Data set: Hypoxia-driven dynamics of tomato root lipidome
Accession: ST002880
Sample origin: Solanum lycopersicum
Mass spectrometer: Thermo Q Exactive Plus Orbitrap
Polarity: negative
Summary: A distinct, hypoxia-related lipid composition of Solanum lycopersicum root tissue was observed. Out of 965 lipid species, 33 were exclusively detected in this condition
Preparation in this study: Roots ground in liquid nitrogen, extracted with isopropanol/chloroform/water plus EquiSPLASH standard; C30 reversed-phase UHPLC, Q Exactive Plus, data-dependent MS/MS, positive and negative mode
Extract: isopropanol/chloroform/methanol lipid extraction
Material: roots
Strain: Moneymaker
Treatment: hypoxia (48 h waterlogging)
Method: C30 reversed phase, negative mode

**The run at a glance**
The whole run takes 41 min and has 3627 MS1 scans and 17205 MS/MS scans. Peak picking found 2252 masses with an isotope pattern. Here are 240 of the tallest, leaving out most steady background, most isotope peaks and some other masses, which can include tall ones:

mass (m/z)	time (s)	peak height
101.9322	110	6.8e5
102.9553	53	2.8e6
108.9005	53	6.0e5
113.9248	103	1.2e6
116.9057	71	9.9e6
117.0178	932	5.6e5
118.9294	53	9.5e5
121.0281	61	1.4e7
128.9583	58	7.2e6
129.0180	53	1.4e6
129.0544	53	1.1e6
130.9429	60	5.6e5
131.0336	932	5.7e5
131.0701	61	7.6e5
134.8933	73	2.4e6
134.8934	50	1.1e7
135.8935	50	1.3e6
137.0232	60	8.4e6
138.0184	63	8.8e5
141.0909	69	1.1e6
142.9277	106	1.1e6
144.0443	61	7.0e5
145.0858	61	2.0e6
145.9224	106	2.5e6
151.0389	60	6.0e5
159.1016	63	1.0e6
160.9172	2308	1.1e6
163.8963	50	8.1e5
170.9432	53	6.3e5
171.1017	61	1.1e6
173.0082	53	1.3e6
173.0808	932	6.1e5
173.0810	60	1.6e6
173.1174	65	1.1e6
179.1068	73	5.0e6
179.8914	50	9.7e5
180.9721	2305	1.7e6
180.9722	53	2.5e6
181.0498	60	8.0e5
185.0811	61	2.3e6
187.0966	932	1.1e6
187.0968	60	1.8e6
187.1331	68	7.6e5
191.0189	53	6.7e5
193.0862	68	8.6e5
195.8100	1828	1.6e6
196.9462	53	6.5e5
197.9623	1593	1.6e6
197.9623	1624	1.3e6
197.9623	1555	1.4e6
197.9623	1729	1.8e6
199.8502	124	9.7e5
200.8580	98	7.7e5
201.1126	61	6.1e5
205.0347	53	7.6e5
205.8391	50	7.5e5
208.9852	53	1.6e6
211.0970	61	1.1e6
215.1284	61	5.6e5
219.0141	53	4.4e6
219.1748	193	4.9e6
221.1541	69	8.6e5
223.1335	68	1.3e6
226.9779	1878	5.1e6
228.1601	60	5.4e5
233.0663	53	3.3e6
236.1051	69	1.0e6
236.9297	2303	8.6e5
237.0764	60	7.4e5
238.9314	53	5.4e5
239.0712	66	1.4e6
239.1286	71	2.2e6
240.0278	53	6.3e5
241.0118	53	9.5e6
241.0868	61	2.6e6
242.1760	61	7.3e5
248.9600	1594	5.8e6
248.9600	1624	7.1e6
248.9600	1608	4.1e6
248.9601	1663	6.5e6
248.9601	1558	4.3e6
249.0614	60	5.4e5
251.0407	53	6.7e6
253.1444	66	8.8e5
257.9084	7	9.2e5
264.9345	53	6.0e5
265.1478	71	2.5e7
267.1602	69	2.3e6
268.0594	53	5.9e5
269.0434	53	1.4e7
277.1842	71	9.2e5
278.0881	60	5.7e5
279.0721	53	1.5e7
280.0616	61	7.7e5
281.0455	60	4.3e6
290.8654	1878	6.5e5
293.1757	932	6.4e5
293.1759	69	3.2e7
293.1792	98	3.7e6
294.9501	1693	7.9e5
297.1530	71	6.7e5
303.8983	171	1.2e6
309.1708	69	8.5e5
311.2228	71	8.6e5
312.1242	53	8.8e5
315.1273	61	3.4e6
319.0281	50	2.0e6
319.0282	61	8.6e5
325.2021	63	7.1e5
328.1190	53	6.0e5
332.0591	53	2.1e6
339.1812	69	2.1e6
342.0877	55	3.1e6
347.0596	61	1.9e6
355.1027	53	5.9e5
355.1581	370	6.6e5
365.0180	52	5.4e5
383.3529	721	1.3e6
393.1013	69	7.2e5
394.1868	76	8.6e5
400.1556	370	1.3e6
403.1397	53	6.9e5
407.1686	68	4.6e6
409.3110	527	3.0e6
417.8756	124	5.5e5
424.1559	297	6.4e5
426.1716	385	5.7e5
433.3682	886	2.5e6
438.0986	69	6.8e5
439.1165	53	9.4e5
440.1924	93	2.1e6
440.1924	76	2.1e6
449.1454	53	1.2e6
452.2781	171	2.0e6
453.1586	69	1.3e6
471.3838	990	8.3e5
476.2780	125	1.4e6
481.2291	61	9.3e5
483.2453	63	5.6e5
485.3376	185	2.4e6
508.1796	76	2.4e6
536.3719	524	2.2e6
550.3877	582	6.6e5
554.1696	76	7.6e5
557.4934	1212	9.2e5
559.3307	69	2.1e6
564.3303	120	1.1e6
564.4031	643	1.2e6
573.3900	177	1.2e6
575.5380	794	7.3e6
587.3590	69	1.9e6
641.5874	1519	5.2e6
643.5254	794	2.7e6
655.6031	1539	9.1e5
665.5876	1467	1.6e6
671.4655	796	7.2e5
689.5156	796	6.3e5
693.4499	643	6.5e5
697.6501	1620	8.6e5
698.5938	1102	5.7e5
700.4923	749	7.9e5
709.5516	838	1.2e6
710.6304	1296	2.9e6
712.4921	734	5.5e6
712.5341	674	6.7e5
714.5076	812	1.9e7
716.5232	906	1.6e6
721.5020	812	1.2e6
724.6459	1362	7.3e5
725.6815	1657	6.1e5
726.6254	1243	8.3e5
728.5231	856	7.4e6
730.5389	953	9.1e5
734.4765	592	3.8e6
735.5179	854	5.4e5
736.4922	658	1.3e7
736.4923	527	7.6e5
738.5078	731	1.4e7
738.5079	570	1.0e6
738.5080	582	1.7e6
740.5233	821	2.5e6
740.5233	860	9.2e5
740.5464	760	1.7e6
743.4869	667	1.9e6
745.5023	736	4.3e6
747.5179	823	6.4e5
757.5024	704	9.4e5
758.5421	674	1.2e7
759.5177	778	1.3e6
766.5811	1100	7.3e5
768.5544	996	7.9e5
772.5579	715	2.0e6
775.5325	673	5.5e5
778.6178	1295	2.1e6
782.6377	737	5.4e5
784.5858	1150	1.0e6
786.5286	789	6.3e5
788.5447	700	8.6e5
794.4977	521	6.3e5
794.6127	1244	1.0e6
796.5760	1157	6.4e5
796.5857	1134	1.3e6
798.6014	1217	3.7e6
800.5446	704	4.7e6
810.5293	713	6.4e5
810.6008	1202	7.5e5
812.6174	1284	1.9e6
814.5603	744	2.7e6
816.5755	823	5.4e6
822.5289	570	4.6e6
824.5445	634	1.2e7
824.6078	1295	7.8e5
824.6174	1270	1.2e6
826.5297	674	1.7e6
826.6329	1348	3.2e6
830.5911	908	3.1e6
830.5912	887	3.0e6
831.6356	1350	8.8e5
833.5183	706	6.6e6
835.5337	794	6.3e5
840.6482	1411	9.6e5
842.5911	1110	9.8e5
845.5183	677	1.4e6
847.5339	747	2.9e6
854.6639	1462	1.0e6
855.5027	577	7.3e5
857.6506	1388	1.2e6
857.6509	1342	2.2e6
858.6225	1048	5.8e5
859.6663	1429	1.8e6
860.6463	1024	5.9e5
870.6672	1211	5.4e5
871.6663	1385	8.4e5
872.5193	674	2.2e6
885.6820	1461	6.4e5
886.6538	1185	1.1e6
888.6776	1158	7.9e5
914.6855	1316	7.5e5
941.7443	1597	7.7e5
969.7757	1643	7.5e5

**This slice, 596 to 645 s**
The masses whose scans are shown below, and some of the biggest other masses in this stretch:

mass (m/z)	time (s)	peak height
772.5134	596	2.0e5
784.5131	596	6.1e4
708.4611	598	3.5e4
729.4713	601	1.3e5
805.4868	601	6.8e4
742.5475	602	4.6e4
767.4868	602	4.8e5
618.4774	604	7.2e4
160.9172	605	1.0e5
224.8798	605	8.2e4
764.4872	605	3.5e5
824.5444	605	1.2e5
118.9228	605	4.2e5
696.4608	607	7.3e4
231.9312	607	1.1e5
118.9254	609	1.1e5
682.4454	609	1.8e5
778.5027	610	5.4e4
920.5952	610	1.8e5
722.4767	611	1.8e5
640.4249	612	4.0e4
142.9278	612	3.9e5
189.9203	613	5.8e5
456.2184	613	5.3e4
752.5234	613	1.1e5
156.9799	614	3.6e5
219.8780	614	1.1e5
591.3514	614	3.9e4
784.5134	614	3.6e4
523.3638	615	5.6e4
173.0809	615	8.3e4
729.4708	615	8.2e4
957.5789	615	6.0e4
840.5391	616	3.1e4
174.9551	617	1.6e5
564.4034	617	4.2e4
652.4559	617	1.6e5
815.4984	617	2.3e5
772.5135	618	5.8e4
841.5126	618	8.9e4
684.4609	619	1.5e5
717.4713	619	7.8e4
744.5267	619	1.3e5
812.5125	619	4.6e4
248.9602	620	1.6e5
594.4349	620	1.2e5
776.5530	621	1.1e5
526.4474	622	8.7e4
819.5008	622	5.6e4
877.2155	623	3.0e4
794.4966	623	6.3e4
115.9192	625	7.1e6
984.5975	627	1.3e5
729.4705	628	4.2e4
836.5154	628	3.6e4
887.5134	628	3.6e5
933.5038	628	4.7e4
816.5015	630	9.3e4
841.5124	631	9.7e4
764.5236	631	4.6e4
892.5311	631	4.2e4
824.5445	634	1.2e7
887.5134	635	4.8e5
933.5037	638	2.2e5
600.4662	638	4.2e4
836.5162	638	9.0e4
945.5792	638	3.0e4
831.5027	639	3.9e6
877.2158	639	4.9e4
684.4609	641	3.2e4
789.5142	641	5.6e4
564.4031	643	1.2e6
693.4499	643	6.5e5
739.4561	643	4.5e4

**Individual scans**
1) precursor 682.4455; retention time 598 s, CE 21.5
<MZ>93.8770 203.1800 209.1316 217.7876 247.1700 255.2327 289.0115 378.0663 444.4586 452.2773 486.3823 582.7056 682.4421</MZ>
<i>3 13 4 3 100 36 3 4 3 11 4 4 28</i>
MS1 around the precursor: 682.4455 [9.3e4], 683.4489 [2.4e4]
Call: C37H65NO8P-; most likely C37H66NO8P as [M-H]-. No structure assigned. Estimated probability 0.99.
Fragment ions:
- 682.4421: C37H65NO8P- precursor
- 452.2773: C21H43NO7P-
- 255.2327: C16H31O2-
- 247.1700: C16H23O2-
- 203.1800: C15H23-

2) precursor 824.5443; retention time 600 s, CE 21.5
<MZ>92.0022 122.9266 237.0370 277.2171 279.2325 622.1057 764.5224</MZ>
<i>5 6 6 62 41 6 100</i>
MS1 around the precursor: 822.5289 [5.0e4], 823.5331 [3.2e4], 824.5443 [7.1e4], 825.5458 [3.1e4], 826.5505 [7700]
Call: Level 3: PC 18:2_18:3 | C44H78NO8P | [M+HCOO]-. Chain lengths come from the fragments; sn-positions and double-bond positions are open.
Fragment ions:
- 764.5224: C43H75NO8P-
- 279.2325: C18H31O2-
- 277.2171: C18H29O2-
- 237.0370: C4H14O9P-

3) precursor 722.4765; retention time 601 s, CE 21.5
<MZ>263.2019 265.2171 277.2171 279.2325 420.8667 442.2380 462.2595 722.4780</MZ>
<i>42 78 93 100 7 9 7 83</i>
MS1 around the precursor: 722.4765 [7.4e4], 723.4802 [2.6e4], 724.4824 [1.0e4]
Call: C40H69NO8P-; most likely C40H70NO8P as [M-H]-. No structure assigned. Estimated probability 0.99.
Fragment ions:
- 722.4780: C40H69NO8P- precursor
- 279.2325: C18H31O2-
- 277.2171: C18H29O2-
- 265.2171: C17H29O2-
- 263.2019: C17H27O2-

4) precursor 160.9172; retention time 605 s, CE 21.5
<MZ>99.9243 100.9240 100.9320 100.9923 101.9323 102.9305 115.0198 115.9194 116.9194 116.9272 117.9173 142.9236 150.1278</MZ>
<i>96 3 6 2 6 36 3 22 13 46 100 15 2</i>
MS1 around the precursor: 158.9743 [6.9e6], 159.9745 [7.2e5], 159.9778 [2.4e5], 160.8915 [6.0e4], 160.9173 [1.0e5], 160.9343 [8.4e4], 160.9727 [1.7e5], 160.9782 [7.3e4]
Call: Reads as inorganic or metal-containing ion. Estimated probability 0.80. The spectrum may be mixed.

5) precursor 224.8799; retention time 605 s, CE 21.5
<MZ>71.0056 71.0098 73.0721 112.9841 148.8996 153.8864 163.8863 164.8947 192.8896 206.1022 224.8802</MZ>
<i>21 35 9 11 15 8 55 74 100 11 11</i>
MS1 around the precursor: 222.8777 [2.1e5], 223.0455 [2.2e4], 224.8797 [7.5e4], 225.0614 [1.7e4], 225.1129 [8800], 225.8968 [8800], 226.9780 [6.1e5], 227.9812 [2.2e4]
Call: Reads as inorganic or metal-containing ion. Estimated probability 0.80.

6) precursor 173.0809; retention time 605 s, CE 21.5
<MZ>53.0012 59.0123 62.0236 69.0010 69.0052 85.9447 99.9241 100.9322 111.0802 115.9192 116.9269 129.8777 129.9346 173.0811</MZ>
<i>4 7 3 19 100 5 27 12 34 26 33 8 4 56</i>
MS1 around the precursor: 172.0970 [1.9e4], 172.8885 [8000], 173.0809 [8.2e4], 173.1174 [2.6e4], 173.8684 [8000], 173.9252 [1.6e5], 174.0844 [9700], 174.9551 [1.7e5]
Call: Reads as inorganic or metal-containing ion. A better scan would help confirm this. Estimated probability 0.78.

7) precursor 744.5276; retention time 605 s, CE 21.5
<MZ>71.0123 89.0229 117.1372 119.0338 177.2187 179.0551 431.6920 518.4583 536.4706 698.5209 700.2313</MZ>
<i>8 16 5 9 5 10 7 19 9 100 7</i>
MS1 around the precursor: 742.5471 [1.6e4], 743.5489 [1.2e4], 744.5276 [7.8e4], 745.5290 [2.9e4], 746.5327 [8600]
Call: The ion is C40H74NO11-. Estimated probability 0.98.
Fragment ions:
- 698.5209: C39H72NO9-
- 518.4583: C33H60NO3-
- 179.0551: C6H11O6-

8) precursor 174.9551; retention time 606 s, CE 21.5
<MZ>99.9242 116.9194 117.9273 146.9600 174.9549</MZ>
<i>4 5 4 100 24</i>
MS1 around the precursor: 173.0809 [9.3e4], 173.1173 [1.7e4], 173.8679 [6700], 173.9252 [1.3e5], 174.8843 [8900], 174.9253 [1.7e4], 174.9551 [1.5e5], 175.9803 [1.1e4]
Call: Reads as inorganic or metal-containing ion. Estimated probability 0.80.

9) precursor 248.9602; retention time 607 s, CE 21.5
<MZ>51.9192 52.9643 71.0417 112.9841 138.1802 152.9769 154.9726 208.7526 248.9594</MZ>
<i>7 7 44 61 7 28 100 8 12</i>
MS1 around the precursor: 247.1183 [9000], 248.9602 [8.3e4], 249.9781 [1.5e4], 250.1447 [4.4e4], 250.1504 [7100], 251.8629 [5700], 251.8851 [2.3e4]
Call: Reads as inorganic or metal-containing ion. Estimated probability 0.80.

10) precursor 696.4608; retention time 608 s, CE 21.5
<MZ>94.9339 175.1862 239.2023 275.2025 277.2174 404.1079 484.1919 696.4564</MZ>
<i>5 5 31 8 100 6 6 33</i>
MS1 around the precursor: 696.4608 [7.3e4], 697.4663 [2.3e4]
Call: Best ion formula, uncertain: C38H67NO8P-.
Fragment ions:
- 696.4564: C38H67NO8P- precursor
- 277.2174: C18H29O2-
- 239.2023: C15H27O2-

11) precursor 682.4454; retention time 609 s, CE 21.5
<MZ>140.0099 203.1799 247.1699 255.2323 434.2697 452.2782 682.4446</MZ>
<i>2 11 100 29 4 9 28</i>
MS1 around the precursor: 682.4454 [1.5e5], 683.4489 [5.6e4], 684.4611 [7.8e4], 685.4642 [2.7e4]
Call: C37H65NO8P-; most likely C37H66NO8P as [M-H]-. No structure assigned. Estimated probability 1.00.
Fragment ions:
- 682.4446: C37H65NO8P- precursor
- 452.2782: C21H43NO7P-
- 255.2323: C16H31O2-
- 247.1699: C16H23O2-
- 203.1799: C15H23-

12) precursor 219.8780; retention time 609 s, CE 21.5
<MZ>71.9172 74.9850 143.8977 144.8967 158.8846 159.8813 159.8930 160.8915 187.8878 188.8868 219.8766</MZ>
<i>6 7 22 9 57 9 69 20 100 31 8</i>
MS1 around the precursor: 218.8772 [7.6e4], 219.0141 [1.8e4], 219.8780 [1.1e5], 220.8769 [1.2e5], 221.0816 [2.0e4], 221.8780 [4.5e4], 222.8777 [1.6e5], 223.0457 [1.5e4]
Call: Reads as inorganic or metal-containing ion. Estimated probability 0.80.

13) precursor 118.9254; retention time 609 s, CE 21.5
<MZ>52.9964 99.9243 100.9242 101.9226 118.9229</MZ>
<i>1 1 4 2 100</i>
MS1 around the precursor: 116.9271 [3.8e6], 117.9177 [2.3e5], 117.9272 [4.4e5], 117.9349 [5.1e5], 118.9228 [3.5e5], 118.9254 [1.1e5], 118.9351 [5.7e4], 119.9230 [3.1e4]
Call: Reads as inorganic or metal-containing ion. Estimated probability 0.80.

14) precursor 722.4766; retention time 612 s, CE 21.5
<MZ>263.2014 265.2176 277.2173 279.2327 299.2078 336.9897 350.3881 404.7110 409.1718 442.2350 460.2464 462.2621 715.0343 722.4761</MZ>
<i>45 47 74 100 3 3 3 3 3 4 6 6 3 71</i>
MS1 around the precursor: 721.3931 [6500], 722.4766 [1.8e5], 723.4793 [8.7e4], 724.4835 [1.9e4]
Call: C40H69NO8P-; most likely C40H70NO8P as [M-H]-. No structure assigned. Estimated probability 0.99.
Fragment ions:
- 722.4761: C40H69NO8P- precursor
- 462.2621: C22H41NO7P-
- 460.2464: C22H39NO7P-
- 279.2327: C18H31O2-
- 277.2173: C18H29O2-
- 265.2176: C17H29O2-
- 263.2014: C17H27O2-

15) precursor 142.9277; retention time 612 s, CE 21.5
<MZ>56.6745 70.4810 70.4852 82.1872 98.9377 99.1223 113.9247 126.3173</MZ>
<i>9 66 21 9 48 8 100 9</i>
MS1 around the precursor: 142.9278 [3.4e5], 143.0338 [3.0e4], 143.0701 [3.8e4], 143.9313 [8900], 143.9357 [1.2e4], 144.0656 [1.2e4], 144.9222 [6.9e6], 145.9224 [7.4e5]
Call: Reads as inorganic or metal-containing ion. A better scan would help confirm this. Estimated probability 0.78.

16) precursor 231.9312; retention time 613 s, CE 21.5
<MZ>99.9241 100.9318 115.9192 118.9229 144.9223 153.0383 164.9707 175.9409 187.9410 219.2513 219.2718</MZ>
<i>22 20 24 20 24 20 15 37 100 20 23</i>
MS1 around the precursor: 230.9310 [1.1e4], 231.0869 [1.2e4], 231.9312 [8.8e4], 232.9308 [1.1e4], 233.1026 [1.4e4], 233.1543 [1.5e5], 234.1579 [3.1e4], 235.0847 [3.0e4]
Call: Reads as inorganic or metal-containing ion. Estimated probability 0.80.

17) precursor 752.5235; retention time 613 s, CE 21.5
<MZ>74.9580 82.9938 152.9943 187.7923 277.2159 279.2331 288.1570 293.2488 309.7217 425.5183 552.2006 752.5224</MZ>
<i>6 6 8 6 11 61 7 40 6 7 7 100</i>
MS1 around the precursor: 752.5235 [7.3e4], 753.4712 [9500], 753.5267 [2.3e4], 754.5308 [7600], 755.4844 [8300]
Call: Best ion formula, uncertain: C42H75NO8P-.
Fragment ions:
- 752.5224: C42H75NO8P- precursor
- 293.2488: C19H33O2-
- 288.1570: C10H27NO6P-
- 279.2331: C18H31O2-
- 277.2159: C18H29O2-

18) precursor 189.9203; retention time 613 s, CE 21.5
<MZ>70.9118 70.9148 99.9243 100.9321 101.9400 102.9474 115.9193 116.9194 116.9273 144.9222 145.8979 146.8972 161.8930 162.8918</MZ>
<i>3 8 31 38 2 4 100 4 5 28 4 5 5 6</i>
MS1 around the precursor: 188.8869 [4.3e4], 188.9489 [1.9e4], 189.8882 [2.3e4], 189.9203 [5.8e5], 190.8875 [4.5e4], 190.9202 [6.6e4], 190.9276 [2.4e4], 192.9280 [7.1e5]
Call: Reads as inorganic or metal-containing ion. Estimated probability 0.80.

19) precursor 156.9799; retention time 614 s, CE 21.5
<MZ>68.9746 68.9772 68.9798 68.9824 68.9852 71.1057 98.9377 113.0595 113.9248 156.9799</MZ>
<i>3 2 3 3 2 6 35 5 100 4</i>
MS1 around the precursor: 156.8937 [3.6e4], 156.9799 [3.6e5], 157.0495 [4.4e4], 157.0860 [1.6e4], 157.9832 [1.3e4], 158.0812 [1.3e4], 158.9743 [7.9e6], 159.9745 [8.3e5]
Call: Reads as inorganic or metal-containing ion. Estimated probability 0.80.

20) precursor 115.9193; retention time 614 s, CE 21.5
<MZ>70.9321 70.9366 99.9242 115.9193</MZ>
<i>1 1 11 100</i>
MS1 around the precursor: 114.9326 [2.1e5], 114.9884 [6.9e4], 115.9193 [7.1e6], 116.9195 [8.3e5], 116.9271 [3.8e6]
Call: Reads as inorganic or metal-containing ion. A better scan would help confirm this. Estimated probability 0.78.

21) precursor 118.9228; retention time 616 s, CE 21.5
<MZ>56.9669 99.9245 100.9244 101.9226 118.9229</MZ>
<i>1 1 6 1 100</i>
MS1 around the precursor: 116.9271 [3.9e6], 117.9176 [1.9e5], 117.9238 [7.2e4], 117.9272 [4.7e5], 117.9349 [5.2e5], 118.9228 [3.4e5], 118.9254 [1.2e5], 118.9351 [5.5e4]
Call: Reads as inorganic or metal-containing ion. Estimated probability 0.80.

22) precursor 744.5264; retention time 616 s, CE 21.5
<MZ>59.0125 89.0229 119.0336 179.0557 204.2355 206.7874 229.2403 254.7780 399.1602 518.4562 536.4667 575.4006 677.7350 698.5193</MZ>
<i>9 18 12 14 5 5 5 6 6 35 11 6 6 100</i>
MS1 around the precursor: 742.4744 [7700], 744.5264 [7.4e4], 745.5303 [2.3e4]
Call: The ion is C40H74NO11-. Estimated probability 0.98.
Fragment ions:
- 698.5193: C39H72NO9-
- 536.4667: C33H62NO4-
- 518.4562: C33H60NO3-
- 179.0557: C6H11O6-

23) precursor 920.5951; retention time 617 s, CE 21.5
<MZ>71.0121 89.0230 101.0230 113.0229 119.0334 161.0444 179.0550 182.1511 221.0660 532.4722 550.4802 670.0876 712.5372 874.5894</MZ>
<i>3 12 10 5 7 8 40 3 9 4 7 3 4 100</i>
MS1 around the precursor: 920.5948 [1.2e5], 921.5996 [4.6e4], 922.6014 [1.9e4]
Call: Best ion formula, uncertain: C47H86NO16-. Estimated probability 0.69.
Fragment ions:
- 874.5894: C46H84NO14-
- 712.5372: C40H74NO9-
- 532.4722: C34H62NO3-
- 221.0660: C8H13O7-
- 179.0550: C6H11O6-
- 161.0444: C6H9O5-

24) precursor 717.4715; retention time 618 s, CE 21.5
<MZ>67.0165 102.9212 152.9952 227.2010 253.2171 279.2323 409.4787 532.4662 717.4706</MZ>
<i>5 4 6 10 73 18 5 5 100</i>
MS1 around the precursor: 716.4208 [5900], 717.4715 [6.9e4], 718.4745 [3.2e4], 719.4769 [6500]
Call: Lipid: PG 16:1_16:1 (C38H71O10P, [M-H]-). Chain lengths come from the fragments; sn-positions and double-bond positions are open.
Fragment ions:
- 717.4706: C38H70O10P- precursor
- 279.2323: C18H31O2-
- 253.2171: C16H29O2-
- 227.2010: C14H27O2-
- 152.9952: C3H6O5P-

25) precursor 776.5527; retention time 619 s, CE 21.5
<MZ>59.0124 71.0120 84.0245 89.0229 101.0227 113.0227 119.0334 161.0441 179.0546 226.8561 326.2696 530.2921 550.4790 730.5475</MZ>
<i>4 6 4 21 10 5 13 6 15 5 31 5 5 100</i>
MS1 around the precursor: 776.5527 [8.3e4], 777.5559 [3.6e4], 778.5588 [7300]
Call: The ion is C41H78NO12-. Estimated probability 0.99.
Fragment ions:
- 730.5475: C40H76NO10-
- 326.2696: C19H36NO3-

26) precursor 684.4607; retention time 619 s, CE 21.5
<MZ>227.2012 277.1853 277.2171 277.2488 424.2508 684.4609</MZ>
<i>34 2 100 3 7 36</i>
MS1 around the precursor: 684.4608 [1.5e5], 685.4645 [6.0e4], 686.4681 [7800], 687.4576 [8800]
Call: phosphatidylethanolamine; PE 14:0_18:3; C37H68NO8P; [M-H]-.
Fragment ions:
- 684.4609: C37H67NO8P- precursor
- 277.2171: C18H29O2-
- 227.2012: C14H27O2-

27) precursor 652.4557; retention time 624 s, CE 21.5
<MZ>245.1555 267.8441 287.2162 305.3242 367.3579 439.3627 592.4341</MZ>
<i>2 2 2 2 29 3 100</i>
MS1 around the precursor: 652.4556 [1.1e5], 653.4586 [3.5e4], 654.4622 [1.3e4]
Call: Level 3: LPC 24:0 | C32H66NO7P | [M+HCOO]-.
Fragment ions:
- 592.4341: C31H63NO7P-
- 367.3579: C24H47O2-

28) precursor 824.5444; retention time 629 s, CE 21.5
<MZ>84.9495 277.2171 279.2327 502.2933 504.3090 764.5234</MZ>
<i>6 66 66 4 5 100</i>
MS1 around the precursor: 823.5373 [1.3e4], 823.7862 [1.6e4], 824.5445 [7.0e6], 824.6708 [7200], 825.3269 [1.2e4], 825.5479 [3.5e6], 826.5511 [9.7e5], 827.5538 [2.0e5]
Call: Lipid: PC 18:2_18:3 (C44H78NO8P, [M+HCOO]-).
Fragment ions:
- 764.5234: C43H75NO8P-
- 504.3090: C25H47NO7P-
- 502.2933: C25H45NO7P-
- 279.2327: C18H31O2-
- 277.2171: C18H29O2-

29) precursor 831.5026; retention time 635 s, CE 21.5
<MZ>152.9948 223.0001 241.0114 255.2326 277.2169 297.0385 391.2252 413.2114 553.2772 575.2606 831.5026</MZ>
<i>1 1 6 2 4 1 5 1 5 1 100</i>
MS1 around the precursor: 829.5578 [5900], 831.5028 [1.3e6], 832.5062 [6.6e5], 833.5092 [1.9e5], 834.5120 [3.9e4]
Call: [M-H]- of PI 16:0_18:3, C43H77O13P (rule-based lipid annotation). Chain lengths come from the fragments; sn-positions and double-bond positions are open.
Fragment ions:
- 831.5026: C43H76O13P- precursor
- 575.2606: C27H44O11P-
- 553.2772: C25H46O11P-
- 413.2114: C28H29O3-
- 391.2252: C19H36O6P-
- 297.0385: C9H14O9P-
- 277.2169: C18H29O2-
- 255.2326: C16H31O2-
- 241.0114: C6H10O8P-
- 223.0001: C6H8O7P-
- 152.9948: C3H6O5P-

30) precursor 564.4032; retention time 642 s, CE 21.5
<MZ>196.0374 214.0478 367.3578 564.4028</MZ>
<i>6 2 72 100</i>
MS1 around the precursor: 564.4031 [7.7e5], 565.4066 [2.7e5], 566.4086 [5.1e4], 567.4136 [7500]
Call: lysophosphatidylethanolamine; LPE 24:0; C29H60NO7P; [M-H]-. Branching and the place of the chain on the backbone are not determined.
Fragment ions:
- 564.4028: C29H59NO7P- precursor
- 367.3578: C24H47O2-
- 196.0374: C5H11NO5P-

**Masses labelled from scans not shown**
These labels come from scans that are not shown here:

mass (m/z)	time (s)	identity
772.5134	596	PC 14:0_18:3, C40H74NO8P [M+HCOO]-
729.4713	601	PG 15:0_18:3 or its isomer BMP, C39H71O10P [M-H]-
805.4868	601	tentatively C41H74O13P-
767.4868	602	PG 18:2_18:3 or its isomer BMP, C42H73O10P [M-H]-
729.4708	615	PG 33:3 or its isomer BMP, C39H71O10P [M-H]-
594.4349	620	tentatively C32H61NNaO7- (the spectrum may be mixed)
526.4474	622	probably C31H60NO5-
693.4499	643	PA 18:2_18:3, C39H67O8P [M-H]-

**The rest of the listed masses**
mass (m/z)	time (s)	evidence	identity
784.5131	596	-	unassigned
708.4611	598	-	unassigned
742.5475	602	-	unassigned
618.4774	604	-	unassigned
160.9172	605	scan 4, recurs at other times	probably an inorganic or metal-containing ion (perhaps background, or a peak's tail)
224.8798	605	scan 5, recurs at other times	probably an inorganic or metal-containing ion (perhaps background, or a peak's tail)
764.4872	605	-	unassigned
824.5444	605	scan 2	PC 18:2_18:3, C44H78NO8P [M+HCOO]-
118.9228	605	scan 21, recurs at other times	probably an inorganic or metal-containing ion (perhaps background, or a peak's tail)
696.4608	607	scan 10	tentatively C38H67NO8P-
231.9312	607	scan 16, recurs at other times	probably an inorganic or metal-containing ion (perhaps background, or a peak's tail)
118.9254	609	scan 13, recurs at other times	probably an inorganic or metal-containing ion (perhaps background, or a peak's tail)
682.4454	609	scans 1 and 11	probably C37H66NO8P [M-H]-
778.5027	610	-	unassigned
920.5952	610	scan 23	tentatively C47H86NO16-
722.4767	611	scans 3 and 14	probably C40H70NO8P [M-H]-
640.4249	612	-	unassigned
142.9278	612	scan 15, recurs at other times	probably an inorganic or metal-containing ion (perhaps background, or a peak's tail)
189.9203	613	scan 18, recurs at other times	probably an inorganic or metal-containing ion (perhaps background, or a peak's tail)
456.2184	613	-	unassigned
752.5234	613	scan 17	tentatively C42H75NO8P-
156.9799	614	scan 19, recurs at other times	probably an inorganic or metal-containing ion (perhaps background, or a peak's tail)
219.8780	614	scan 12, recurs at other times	probably an inorganic or metal-containing ion (perhaps background, or a peak's tail)
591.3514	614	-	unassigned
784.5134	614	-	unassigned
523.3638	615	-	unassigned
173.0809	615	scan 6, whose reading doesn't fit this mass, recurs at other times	unassigned (perhaps background, or a peak's tail)
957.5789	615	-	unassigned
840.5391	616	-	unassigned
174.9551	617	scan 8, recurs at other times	probably an inorganic or metal-containing ion (perhaps background, or a peak's tail)
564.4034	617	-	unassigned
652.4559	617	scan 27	LPC 24:0, C32H66NO7P [M+HCOO]-
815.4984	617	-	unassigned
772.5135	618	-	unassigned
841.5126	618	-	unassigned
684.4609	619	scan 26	PE 14:0_18:3, C37H68NO8P [M-H]-
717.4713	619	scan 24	PG 16:1_16:1 or its isomer BMP, C38H71O10P [M-H]-
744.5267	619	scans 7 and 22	C40H74NO11-
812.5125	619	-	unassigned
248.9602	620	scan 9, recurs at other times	probably an inorganic or metal-containing ion (perhaps background, or a peak's tail)
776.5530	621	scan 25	C41H78NO12-
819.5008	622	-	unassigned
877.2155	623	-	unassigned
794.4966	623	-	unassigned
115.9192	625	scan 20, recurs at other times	probably an inorganic or metal-containing ion (perhaps background, or a peak's tail)
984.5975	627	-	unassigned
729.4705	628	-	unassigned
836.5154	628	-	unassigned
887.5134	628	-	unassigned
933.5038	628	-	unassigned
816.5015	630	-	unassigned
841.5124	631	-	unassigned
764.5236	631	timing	probably an in-source fragment of the molecule that gives 824.5445 (PC 18:2_18:3)
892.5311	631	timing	probably [M+HCOO+HCOONa]- of the molecule that gives 824.5445 (PC 18:2_18:3)
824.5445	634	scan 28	PC 18:2_18:3, C44H78NO8P [M+HCOO]-
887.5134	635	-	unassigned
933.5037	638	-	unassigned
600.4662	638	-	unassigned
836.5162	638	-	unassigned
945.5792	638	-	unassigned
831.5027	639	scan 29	PI 16:0_18:3, C43H77O13P [M-H]-
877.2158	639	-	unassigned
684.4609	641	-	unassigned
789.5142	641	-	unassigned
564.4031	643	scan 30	LPE 24:0, C29H60NO7P [M-H]-
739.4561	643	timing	probably [M+HCOO]- of the molecule that gives 693.4499 (PA 18:2_18:3)

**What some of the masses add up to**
- At 634 s, 3 masses probably come from one molecule, PC 18:2_18:3 (C44H78NO8P): 824.5445 [M+HCOO]-, 892.5311 [M+HCOO+HCOONa]- and 764.5236 fragment.
- At 643 s, 2 masses probably come from one molecule, PA 18:2_18:3 (C39H67O8P): 693.4499 [M-H]- and 739.4561 [M+HCOO]-.